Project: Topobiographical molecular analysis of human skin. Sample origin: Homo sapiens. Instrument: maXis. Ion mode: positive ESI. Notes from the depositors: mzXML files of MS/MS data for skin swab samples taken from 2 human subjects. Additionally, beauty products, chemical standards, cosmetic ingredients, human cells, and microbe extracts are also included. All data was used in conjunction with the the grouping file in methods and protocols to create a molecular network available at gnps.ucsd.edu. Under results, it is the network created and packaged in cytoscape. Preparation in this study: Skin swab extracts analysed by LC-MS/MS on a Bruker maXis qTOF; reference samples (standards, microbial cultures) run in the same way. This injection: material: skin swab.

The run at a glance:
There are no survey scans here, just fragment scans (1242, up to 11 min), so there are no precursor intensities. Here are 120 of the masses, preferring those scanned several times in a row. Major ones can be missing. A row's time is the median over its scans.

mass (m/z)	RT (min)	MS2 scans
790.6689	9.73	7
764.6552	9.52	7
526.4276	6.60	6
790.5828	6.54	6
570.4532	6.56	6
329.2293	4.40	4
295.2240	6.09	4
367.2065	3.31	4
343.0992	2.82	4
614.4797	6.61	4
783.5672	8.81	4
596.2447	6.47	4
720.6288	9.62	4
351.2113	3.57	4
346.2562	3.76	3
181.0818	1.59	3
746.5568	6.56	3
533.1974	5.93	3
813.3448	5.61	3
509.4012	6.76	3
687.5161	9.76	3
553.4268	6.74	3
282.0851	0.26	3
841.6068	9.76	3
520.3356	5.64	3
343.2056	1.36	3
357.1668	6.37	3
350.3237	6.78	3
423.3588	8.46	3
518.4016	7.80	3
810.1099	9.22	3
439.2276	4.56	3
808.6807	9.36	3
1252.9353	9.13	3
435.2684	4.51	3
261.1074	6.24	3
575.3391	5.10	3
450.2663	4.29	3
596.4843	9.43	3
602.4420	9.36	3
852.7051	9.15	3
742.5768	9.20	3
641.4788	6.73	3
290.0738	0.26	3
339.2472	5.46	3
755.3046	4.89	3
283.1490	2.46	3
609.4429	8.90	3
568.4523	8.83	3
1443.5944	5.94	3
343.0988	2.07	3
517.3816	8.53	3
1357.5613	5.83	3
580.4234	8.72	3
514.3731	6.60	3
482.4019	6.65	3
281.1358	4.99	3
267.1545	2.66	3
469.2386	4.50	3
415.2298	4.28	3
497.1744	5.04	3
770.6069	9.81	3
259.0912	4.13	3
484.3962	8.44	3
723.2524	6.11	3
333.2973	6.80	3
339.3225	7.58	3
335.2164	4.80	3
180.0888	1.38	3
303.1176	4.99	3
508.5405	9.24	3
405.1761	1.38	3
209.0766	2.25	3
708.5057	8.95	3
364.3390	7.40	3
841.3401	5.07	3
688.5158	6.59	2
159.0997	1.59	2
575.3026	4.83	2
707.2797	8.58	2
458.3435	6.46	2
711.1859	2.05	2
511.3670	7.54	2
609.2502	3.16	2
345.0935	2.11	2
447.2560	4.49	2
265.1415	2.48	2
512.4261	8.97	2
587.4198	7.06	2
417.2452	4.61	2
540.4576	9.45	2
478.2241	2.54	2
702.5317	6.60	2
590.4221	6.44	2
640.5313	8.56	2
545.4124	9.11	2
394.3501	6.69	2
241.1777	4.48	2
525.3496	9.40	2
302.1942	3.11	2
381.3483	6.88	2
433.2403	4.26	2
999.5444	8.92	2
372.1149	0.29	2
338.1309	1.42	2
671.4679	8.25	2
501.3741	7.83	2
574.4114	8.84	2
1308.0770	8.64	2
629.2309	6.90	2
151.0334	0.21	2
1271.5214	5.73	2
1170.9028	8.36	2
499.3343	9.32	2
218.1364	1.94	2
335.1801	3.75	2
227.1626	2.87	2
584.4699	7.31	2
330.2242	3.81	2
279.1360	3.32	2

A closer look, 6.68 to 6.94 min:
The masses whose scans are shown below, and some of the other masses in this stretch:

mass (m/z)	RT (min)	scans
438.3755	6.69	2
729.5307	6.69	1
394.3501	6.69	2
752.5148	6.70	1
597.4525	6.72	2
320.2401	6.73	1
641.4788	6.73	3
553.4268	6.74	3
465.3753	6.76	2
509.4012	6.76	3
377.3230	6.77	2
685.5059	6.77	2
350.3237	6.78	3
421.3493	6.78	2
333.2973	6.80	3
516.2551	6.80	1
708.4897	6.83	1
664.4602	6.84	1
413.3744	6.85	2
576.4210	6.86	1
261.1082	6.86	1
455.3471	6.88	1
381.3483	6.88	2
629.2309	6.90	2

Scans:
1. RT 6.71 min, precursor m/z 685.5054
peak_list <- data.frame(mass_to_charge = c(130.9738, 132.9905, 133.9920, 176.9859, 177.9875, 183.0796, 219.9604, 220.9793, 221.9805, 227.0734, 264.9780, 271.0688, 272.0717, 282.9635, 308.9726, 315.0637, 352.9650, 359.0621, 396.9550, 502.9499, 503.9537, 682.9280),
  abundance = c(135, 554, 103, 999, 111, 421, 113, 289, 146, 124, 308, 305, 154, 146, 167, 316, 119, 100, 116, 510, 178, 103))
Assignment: Best ion formula, uncertain: C35H73O12+. This ion alone may not settle the call.

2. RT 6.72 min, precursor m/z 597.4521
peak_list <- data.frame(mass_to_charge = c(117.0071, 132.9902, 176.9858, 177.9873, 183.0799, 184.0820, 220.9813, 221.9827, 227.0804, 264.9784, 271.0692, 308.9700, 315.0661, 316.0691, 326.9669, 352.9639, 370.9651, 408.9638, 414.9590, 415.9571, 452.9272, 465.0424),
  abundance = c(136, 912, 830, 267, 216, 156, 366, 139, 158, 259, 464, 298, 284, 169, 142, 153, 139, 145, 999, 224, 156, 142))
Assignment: Best ion formula, uncertain: C31H65O10+. This scan alone may not settle the call. Much of the strong signal is not assigned to this ion.

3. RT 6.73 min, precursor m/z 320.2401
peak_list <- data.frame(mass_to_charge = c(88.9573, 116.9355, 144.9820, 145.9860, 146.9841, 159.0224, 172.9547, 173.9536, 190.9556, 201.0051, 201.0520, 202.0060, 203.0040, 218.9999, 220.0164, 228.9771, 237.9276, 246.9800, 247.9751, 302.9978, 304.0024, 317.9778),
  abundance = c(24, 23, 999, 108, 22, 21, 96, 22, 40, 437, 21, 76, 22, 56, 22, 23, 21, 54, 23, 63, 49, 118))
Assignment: Best ion formula, uncertain: C16H34NO5+. This scan alone may not settle the call. Much of the strong signal is not assigned to this ion.

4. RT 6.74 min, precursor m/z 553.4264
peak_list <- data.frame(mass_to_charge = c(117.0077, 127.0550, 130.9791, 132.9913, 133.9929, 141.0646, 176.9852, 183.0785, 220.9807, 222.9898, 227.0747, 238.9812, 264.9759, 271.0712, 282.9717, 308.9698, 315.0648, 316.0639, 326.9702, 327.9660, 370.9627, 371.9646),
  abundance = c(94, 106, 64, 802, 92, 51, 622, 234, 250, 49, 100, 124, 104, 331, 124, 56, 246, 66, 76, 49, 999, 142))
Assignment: Best ion formula, uncertain: C29H61O9+. This scan alone may not settle the call. Much of the strong signal is not assigned to this ion.

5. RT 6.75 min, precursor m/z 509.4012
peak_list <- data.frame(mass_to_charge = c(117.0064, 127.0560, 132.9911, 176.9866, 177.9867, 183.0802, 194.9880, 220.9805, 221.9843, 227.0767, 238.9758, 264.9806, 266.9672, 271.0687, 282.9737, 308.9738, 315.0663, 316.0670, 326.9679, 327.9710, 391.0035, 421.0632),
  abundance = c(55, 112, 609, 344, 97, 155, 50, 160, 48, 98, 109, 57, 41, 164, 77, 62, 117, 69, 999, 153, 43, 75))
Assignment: Best ion formula, uncertain: C27H57O8+. This scan alone may not settle the call. Much of the strong signal is not assigned to this ion.

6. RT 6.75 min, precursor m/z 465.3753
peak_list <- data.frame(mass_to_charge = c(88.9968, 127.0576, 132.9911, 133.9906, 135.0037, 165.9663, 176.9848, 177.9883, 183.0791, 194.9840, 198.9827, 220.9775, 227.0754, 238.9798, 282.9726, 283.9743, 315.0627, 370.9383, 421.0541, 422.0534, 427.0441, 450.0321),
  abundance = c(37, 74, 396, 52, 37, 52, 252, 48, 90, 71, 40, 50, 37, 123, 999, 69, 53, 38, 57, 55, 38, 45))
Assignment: Best ion formula, uncertain: C25H53O7+. This scan alone may not settle the call. Much of the strong signal is not assigned to this ion.

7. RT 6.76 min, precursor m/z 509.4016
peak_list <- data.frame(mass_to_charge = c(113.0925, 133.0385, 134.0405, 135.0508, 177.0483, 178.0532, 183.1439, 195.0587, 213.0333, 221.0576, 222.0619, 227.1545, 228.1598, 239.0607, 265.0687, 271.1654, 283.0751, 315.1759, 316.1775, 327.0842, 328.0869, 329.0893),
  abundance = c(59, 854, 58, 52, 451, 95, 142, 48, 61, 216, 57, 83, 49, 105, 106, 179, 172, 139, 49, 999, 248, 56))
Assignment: Best ion formula, uncertain: C27H57O8+. This scan alone may not settle the call. Much of the strong signal is not assigned to this ion.

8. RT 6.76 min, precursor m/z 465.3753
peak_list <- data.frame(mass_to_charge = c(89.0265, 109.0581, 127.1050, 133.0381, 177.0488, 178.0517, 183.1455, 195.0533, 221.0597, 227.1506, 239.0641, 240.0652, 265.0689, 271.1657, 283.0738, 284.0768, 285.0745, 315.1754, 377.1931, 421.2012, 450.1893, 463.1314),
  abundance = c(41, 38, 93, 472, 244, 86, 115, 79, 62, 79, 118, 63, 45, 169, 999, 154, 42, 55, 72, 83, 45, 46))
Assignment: Best ion formula, uncertain: C25H53O7+. This scan alone may not settle the call. Much of the strong signal is not assigned to this ion.

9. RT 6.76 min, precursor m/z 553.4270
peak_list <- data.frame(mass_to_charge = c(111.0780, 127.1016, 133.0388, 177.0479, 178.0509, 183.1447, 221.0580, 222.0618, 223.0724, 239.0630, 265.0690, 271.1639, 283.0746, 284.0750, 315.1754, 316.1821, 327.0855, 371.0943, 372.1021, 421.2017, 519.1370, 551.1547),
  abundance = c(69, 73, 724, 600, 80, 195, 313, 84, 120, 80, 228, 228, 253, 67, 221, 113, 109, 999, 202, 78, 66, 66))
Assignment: Best ion formula, uncertain: C29H61O9+. This scan alone may not settle the call. Much of the strong signal is not assigned to this ion.

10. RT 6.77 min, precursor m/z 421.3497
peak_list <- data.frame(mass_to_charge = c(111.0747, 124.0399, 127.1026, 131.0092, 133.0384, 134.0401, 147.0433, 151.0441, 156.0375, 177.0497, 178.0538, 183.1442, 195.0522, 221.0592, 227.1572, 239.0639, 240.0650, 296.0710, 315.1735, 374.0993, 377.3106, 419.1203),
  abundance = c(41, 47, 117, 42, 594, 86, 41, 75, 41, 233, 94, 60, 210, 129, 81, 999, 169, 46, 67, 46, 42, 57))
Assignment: Best ion formula, uncertain: C23H49O6+. This scan alone may not settle the call. Much of the strong signal is not assigned to this ion.

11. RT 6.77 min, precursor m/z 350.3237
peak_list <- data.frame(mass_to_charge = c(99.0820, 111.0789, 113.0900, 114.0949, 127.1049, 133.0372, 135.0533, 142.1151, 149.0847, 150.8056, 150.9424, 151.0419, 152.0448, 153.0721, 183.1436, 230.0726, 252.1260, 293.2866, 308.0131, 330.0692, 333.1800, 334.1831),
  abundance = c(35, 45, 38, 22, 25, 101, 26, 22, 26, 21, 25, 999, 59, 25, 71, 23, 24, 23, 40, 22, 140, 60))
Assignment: Composition C19H44NO4+; not identified further. This scan alone may not settle the call.

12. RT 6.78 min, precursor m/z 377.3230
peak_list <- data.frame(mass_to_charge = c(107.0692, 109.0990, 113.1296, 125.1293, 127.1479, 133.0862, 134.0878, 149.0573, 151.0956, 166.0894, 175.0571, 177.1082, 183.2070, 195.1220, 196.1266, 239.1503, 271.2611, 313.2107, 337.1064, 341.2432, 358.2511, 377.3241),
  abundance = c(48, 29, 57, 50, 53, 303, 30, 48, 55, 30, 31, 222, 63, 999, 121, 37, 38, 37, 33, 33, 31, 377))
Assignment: Best ion formula, uncertain: C21H45O5+. Estimated probability 0.69.
Fragment ions:
107.0692 C4H11O3+
127.1479 C9H19+
151.0956 C6H15O4+
195.1220 C8H19O5+
377.3241 precursor
Chance of each structure for C21H44O5 [M+H]+:
2-[2-[2-(2-tridecoxyethoxy)ethoxy]ethoxy]ethanol, CCCCCCCCCCCCCOCCOCCOCCOCCO, p=0.13
something else, p=0.87

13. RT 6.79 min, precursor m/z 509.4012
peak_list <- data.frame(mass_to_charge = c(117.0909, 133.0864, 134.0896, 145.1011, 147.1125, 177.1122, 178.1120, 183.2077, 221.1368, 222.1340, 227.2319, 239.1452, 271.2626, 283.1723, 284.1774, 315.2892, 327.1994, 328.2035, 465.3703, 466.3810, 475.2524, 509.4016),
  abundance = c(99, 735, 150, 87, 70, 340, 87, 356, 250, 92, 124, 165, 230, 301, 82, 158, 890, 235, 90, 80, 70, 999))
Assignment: Likely formula C27H56O8 ([M+H]+, ion C27H57O8+). This scan alone may not settle the call. Estimated probability 0.82.
Fragment ions:
117.0909 C6H13O2+
145.1011 C11H13+
183.2077 C13H27+
239.1452 C10H23O6+
271.2626 C17H35O2+
283.1723 C12H27O7+
315.2892 C19H39O3+
327.1994 C14H31O8+
509.4016 precursor
Chance of each structure for C27H56O8 [M+H]+:
CCCCCCCCCCCCCOCCOCCOCCOCCOCCOCCOCCO, p=0.22
CC(C)CCCCCCCCCCOCCOCCOCCOCCOCCOCCOCCO, p=0.09
something else, p=0.69

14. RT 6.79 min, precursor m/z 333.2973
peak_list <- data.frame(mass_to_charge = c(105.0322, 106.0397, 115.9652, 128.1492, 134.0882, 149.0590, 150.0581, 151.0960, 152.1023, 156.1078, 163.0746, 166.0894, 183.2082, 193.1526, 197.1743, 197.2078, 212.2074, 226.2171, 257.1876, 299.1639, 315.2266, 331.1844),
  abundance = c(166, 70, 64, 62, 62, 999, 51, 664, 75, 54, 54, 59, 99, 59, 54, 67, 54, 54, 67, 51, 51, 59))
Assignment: Composition C19H41O4+; not identified further. This scan alone may not settle the call.

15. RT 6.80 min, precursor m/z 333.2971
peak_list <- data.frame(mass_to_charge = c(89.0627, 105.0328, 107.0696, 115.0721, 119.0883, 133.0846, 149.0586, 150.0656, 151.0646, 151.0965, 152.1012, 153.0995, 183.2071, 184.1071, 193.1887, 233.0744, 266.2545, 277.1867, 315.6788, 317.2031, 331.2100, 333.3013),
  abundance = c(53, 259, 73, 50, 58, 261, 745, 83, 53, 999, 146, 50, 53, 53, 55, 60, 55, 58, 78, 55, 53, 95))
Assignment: Best ion formula, uncertain: C19H41O4+. This scan alone may not settle the call. Estimated probability 0.64.
Fragment ions:
107.0696 C4H11O3+
151.0965 C6H15O4+
333.3013 precursor
Chance of each structure for C19H40O4 [M+H]+:
2-[2-(2-tridecoxyethoxy)ethoxy]ethanol, CCCCCCCCCCCCCOCCOCCOCCO, p=0.23
2-[2-[2-(11-methyldodecoxy)ethoxy]ethoxy]ethanol, CC(C)CCCCCCCCCCOCCOCCOCCO, p=0.04
something else, p=0.73

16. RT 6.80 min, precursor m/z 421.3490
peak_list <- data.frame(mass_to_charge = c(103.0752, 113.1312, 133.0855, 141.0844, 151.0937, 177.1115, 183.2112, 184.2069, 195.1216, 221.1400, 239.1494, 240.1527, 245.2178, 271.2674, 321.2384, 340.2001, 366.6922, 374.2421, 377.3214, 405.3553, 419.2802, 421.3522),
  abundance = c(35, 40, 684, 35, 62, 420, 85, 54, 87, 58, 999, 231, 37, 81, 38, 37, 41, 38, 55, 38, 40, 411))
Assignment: Likely formula C23H48O6 ([M+H]+, ion C23H49O6+). Estimated probability 0.74.
Fragment ions:
151.0937 C6H15O4+
183.2112 C13H27+
195.1216 C8H19O5+
239.1494 C10H23O6+
377.3214 C21H45O5+ (loss of C2H4O)
421.3522 precursor
Chance of each structure for C23H48O6 [M+H]+:
2-[2-[2-[2-(2-tridecoxyethoxy)ethoxy]ethoxy]ethoxy]ethanol, CCCCCCCCCCCCCOCCOCCOCCOCCOCCO, p=0.21
CC(C)CCCCCCCCCCOCCOCCOCCOCCOCCO, p=0.06
something else, p=0.73

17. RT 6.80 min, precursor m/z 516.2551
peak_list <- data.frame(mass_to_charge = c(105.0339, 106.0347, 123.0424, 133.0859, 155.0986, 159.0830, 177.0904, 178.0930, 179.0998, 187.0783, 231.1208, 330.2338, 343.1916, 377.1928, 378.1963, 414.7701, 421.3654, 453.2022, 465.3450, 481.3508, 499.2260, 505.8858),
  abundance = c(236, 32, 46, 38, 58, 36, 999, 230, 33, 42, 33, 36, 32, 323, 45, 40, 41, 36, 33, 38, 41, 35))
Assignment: Likely formula C28H34O8 ([M+NH4]+, ion C28H38NO8+). Estimated probability 0.86.
Fragment ions:
105.0339 C7H5O+
123.0424 C7H7O2+
177.0904 C11H13O2+
377.1928 C21H29O6+
499.2260 C28H35O8+ (loss of NH3)

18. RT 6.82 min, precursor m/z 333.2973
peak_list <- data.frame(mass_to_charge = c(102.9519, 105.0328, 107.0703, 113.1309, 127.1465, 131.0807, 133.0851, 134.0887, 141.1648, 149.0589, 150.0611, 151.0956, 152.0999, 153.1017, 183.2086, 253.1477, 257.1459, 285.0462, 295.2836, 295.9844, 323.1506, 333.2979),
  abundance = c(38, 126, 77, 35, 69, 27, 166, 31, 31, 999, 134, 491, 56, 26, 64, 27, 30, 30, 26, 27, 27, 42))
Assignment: Likely formula C19H40O4 ([M+H]+, ion C19H41O4+).

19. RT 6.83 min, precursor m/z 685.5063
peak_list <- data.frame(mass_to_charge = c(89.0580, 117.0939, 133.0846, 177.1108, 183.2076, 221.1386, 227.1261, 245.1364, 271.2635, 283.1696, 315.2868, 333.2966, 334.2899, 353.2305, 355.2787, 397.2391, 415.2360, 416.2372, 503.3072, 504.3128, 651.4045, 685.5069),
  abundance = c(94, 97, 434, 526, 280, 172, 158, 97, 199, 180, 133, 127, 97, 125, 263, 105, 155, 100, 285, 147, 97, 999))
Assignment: Best ion formula, uncertain: C35H73O12+. Estimated probability 0.53.
Fragment ions:
89.0580 C4H9O2+
133.0846 C6H13O3+
177.1108 C8H17O4+
183.2076 C13H27+
221.1386 C10H21O5+
227.1261 C12H19O4+
245.1364 C12H21O5+
271.2635 C17H35O2+
283.1696 C19H23O2+
315.2868 C19H39O3+
333.2966 C19H41O4+
353.2305 C20H33O5+
355.2787 C21H39O4+
397.2391 C18H37O9+
503.3072 C22H47O12+
685.5069 precursor
Chance of each structure for C35H72O12 [M+H]+:
CCCCCCCCCCCCCOCCOCCOCCOCCOCCOCCOCCOCCOCCOCCOCCO, p=0.19
CC(C)CCCCCCCCCCOCCOCCOCCOCCOCCOCCOCCOCCOCCOCCOCCO, p=0.07
something else, p=0.74

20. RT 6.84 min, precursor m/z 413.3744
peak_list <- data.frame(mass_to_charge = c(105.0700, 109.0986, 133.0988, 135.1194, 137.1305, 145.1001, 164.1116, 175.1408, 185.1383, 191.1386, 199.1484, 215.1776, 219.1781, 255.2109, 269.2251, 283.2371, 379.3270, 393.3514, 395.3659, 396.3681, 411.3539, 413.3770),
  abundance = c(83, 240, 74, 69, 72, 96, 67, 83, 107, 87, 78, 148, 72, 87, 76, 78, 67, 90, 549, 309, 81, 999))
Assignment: Best ion formula, uncertain: C29H49O+. Estimated probability 0.69.
Fragment ions:
105.0700 C8H9+
133.0988 C10H13+
137.1305 C10H17+
145.1001 C11H13+
199.1484 C15H19+
215.1776 C16H23+
255.2109 C19H27+
269.2251 C20H29+
283.2371 C21H31+
395.3659 C29H47+ (loss of H2O)
413.3770 precursor

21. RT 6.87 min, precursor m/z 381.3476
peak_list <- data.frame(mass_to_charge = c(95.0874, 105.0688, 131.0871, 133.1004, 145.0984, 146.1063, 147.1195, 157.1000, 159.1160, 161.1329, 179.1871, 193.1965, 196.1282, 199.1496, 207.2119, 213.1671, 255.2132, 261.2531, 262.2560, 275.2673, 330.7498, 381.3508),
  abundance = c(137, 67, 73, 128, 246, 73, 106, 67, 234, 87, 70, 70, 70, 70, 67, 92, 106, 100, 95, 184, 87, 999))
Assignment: Best ion formula, uncertain: C28H45+. This scan alone may not settle the call.

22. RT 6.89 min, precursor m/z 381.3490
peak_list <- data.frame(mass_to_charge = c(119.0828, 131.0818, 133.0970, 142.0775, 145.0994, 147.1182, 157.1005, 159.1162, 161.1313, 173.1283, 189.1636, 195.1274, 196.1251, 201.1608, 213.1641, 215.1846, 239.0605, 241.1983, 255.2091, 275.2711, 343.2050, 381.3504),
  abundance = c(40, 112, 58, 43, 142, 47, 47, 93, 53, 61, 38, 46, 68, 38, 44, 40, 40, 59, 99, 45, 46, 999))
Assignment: Best ion formula, uncertain: C28H45+. This scan alone may not settle the call.

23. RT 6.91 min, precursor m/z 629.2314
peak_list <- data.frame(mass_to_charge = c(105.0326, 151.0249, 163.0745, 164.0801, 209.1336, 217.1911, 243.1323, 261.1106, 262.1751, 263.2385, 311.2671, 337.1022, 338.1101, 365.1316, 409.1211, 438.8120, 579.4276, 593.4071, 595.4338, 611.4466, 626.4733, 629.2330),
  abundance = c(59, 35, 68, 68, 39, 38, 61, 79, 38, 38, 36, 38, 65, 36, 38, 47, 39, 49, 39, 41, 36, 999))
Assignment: Likely formula C34H38O10 ([M+Na]+, ion C34H38NaO10+). Estimated probability 0.87. Class: Benzene and substituted derivatives. This ion alone may not settle the call.
Fragment ions:
105.0326 C7H5O+
163.0745 C10H11O2+
209.1336 C16H17+
243.1323 C14H20NaO2+
263.2385 C18H31O+
365.1316 C20H22NaO5+
629.2330 precursor

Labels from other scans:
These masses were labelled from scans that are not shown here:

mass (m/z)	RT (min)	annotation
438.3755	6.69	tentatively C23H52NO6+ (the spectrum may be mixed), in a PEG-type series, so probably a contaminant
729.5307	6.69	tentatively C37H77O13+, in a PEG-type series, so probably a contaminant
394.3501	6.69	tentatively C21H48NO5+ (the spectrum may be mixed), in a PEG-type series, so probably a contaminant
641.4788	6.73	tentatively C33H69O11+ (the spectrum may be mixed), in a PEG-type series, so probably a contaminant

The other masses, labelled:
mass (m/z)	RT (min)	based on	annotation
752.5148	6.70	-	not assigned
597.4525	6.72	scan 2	tentatively C31H65O10+ (the spectrum may be mixed), in a PEG-type series, so probably a contaminant
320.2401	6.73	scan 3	tentatively C16H34NO5+ (the spectrum may be mixed)
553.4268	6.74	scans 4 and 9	tentatively C29H61O9+ (the spectrum may be mixed), in a PEG-type series, so probably a contaminant
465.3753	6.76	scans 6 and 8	tentatively C25H53O7+ (the spectrum may be mixed), in a PEG-type series, so probably a contaminant
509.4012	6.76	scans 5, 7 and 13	probably C27H56O8 [M+H]+, in a PEG-type series, so probably a contaminant
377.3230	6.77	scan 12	tentatively C21H45O5+, in a PEG-type series, so probably a contaminant
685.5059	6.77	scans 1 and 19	tentatively C35H73O12+, in a PEG-type series, so probably a contaminant
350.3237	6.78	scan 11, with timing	probably [M+NH4]+ of the molecule that gives 333.2973 (C19H40O4), in a PEG-type series, so probably a contaminant
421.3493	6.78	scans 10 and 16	probably C23H48O6 [M+H]+, in a PEG-type series, so probably a contaminant
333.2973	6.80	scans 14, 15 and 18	probably C19H40O4 [M+H]+, in a PEG-type series, so probably a contaminant
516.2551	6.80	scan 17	probably C28H34O8 [M+NH4]+
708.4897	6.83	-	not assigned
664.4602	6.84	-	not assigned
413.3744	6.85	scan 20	tentatively C29H49O+
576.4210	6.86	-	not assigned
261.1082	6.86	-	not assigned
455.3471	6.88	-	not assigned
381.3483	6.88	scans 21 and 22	tentatively C28H45+
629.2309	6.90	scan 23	probably C34H38O10 [M+Na]+

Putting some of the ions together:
- At 6.80 min, 2 masses probably come from one molecule, C19H40O4, in a PEG-type series, so probably a contaminant: 333.2973 [M+H]+ and 350.3237 [M+NH4]+.